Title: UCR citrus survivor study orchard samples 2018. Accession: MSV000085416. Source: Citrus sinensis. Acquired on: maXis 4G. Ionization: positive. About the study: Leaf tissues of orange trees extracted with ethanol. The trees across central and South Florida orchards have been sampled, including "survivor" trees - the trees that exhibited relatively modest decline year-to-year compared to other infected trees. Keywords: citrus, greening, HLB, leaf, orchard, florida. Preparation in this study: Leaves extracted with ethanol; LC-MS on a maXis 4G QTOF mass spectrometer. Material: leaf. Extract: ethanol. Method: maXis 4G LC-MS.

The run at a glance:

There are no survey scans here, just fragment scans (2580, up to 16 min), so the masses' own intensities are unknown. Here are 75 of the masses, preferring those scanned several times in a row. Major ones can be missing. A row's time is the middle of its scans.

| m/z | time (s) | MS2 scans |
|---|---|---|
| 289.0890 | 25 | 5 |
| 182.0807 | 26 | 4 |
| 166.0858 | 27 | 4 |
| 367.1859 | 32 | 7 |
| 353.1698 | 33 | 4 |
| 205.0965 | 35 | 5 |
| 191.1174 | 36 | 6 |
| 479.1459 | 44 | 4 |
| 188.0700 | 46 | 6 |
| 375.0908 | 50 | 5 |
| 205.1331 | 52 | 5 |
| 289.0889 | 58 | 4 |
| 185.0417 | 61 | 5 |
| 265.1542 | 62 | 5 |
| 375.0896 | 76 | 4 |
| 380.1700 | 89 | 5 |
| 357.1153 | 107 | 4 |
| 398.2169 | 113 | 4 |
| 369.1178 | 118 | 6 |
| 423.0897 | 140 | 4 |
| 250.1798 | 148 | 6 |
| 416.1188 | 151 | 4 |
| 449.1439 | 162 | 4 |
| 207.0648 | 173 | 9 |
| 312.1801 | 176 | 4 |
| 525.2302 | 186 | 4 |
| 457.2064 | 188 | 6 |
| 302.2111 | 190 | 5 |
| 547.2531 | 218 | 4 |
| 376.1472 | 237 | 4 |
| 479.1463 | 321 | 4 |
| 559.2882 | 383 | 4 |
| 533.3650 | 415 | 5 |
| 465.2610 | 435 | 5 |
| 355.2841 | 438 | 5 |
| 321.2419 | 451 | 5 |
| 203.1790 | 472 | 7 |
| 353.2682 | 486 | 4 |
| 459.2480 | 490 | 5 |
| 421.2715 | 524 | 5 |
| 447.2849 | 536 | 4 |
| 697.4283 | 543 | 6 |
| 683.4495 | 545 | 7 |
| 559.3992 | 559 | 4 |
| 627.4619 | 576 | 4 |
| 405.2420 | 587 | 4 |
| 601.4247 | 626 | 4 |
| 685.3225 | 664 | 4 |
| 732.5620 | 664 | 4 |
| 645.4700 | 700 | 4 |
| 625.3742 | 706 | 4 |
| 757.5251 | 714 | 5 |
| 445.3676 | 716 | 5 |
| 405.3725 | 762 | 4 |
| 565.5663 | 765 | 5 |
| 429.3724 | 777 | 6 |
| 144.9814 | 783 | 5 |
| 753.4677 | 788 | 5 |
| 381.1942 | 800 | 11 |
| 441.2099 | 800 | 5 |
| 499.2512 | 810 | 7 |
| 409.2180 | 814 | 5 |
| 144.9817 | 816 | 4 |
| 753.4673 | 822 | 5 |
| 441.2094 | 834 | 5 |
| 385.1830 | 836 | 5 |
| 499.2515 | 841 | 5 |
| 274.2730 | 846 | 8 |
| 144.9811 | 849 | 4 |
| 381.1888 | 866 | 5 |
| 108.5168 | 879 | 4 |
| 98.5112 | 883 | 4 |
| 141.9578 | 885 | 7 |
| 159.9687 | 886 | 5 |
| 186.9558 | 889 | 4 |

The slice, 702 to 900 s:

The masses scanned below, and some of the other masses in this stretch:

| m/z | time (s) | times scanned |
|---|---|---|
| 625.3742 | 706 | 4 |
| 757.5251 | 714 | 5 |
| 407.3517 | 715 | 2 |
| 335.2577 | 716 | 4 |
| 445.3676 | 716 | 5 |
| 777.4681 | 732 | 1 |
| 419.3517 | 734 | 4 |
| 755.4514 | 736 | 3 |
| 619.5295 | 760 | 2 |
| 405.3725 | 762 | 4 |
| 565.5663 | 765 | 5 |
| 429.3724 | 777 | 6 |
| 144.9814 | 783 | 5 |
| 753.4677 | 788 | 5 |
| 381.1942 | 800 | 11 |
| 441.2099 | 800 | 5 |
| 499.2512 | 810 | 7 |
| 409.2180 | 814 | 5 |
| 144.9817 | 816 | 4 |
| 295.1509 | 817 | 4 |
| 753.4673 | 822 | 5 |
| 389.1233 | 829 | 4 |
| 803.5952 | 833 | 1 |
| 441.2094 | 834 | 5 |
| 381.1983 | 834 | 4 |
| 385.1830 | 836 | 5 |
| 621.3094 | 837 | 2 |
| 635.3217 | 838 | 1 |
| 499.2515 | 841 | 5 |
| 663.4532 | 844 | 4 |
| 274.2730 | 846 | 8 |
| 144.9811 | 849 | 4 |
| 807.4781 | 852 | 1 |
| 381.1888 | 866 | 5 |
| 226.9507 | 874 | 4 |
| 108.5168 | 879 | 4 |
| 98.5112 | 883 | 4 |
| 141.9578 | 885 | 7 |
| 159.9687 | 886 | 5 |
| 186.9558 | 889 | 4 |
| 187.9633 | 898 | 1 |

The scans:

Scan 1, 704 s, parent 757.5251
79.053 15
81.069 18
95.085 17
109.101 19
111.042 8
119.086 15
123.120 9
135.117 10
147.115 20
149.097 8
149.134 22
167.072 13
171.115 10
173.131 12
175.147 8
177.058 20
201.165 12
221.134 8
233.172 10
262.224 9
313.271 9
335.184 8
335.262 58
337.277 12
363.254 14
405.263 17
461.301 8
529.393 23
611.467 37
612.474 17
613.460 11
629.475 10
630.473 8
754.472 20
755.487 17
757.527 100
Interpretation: Neutral losses: C6H10O4 to 611.467. Small ions: 135.117 C10H15+, 109.101 C8H13+, 95.085 C7H11+, 81.069 C6H9+, 79.053 C6H7+.

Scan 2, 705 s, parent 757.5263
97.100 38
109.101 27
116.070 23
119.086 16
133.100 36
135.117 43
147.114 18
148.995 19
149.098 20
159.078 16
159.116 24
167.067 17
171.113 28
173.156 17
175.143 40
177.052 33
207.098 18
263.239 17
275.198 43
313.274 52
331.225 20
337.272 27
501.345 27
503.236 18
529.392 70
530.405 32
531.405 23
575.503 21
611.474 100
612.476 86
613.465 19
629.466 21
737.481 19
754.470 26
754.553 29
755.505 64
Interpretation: Ion formula probably C45H73O9+. This scan alone may not settle the call.

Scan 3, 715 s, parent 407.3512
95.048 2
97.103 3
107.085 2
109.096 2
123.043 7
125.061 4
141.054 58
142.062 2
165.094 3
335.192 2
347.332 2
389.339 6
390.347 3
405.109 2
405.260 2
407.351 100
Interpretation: Fragment formulas: 389.339 C26H45O2+, 141.054 C7H9O3+, 123.043 C7H7O2+. The ion is C26H47O3+. (p = 0.92)

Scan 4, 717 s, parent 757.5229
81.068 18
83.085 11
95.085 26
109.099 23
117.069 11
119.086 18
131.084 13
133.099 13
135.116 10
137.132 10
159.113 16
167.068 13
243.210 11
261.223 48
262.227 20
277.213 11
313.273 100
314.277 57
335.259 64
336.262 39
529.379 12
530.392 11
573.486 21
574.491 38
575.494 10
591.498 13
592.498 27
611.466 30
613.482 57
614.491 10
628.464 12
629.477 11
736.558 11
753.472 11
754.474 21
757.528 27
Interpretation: Ion formula probably C45H73O9+. This scan alone may not settle the call. (p = 0.81)

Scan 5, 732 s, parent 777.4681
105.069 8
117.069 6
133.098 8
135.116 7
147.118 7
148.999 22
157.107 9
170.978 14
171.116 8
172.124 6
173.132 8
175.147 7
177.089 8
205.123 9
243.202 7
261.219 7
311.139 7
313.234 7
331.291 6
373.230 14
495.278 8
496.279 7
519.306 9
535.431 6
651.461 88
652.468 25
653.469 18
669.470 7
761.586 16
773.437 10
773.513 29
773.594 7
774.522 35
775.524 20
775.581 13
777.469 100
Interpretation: Small ions: 173.132 C13H17+, 171.116 C13H15+, 157.107 C6H13N4O+, 135.116 C10H15+, 105.069 C8H9+.

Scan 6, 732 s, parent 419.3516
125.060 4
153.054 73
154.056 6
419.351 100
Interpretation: Likely formula C27H46O3 ([M+H]+, ion C27H47O3+). (p = 0.91).
Ranked candidates for C27H46O3 [M+H]+:
CCCCCCCCCCCCCCCCCCCCC1=CC(=O)C=C(OC)C1=O (in silico): 0.08
COc1c(O)cc(O)cc1CCC(C)CCCC(C)CCCC(C)CCC=C(C)C: 0.04
other: 0.88

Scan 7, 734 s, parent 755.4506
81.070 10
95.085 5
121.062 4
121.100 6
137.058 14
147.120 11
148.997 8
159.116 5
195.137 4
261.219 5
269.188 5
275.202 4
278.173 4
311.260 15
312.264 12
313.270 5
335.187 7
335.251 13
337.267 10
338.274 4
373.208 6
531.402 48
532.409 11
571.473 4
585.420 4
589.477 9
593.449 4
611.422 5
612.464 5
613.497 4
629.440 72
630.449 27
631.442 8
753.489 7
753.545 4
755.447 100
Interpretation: Small ions: 159.116 C12H15+, 121.100 C9H13+, 95.085 C7H11+, 81.070 C6H9+.

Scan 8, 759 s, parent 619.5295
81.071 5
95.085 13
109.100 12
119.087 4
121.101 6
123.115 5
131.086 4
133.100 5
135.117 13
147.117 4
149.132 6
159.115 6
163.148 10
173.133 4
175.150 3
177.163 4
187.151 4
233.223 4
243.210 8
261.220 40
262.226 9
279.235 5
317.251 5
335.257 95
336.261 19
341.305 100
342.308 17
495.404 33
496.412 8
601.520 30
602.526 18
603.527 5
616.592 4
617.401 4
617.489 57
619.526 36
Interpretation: Likely formula C39H70O5 ([M+H]+, ion C39H71O5+). (p = 0.99) Class: Glycerolipids.

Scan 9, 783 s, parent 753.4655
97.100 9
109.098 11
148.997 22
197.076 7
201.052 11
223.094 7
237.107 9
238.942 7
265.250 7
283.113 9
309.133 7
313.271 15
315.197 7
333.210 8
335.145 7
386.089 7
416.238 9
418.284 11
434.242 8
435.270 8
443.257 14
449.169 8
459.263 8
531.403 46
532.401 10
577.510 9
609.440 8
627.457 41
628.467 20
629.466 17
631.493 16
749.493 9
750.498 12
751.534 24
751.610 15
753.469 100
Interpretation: Small ions: 97.100 C7H13+.

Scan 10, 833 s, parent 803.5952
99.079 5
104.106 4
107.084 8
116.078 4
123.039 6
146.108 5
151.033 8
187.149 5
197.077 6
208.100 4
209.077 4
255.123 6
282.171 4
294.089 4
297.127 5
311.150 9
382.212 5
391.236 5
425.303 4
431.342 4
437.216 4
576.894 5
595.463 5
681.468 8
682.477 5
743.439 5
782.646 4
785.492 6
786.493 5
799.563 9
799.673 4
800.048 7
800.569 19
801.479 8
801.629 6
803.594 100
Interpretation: Small ions: 107.084 C8H11+, 104.106 C5H14NO+. Often a marker: 104.106 (choline); isomers are possible.

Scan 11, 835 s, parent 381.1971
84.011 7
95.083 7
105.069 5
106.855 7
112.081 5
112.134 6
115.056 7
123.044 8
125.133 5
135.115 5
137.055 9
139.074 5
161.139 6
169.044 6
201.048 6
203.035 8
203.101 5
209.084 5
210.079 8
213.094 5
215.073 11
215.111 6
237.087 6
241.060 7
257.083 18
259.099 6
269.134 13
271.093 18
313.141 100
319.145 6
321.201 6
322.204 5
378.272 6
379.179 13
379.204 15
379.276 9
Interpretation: Small ions: 161.139 C6H17N4O+, 123.044 C7H7O2+, 105.069 C8H9+.

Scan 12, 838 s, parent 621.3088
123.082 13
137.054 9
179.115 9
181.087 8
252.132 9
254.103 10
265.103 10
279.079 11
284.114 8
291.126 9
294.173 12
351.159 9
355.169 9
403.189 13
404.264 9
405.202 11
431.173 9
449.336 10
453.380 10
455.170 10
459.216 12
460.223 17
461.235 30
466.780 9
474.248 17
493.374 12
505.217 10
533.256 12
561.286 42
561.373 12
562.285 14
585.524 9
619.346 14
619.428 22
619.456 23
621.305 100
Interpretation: Neutral losses: C2H4O2 to 561.286.

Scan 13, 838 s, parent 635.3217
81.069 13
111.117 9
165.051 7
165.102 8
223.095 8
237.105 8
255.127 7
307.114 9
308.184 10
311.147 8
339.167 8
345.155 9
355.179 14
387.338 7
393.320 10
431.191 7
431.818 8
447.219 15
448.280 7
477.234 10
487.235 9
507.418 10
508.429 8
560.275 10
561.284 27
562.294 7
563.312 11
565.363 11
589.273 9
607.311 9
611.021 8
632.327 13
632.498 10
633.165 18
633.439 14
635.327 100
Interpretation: Small ions: 165.102 C9H13N2O+, 81.069 C6H9+.

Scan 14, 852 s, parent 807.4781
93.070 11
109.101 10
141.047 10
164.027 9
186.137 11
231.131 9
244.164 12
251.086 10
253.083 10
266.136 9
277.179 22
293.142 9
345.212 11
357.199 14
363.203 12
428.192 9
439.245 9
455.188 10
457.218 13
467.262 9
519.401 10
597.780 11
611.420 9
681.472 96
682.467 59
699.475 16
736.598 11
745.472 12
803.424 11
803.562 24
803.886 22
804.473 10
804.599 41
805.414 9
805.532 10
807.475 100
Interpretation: Small ions: 109.101 C8H13+, 93.070 C7H9+.

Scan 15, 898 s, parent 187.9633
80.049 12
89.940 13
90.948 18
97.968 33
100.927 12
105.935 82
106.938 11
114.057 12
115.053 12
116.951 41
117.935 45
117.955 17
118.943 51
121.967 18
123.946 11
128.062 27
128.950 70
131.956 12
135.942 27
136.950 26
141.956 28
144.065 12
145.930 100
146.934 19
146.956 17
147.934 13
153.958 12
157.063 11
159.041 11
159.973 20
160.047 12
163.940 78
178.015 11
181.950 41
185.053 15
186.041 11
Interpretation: Reads as inorganic or metal-containing ion. (p = 0.65)

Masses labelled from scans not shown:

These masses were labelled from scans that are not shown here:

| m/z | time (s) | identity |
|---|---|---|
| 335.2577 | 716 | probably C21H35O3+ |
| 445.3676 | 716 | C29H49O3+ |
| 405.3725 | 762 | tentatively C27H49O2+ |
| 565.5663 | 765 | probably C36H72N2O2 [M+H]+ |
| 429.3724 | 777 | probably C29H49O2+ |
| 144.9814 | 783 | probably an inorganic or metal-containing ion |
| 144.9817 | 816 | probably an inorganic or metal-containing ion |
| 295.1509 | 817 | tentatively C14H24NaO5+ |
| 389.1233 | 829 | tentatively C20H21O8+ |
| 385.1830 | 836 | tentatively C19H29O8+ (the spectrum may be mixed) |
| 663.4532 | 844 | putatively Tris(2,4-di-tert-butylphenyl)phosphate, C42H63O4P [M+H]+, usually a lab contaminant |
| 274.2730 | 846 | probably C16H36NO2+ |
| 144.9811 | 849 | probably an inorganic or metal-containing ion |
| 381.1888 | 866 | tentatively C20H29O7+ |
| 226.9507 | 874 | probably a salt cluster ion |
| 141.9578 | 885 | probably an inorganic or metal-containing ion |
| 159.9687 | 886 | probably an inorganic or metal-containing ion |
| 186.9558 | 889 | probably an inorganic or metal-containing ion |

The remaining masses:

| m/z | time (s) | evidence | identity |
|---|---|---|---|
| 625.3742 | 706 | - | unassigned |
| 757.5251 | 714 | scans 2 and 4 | tentatively C45H73O9+ |
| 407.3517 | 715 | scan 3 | C26H47O3+ |
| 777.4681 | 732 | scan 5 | unassigned |
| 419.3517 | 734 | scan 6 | probably C27H46O3 [M+H]+ |
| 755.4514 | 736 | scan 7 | unassigned |
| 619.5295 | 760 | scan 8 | probably C39H70O5 [M+H]+ |
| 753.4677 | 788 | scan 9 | unassigned |
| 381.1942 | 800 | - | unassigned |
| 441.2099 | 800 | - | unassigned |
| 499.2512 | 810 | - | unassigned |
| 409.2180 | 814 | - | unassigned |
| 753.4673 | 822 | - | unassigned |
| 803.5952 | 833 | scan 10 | unassigned |
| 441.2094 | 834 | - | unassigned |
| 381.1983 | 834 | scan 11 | unassigned |
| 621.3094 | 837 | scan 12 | unassigned |
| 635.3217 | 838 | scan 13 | unassigned |
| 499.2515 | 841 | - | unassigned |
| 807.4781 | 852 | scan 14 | unassigned |
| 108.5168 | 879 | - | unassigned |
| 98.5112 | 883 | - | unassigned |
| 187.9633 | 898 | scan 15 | probably an inorganic or metal-containing ion |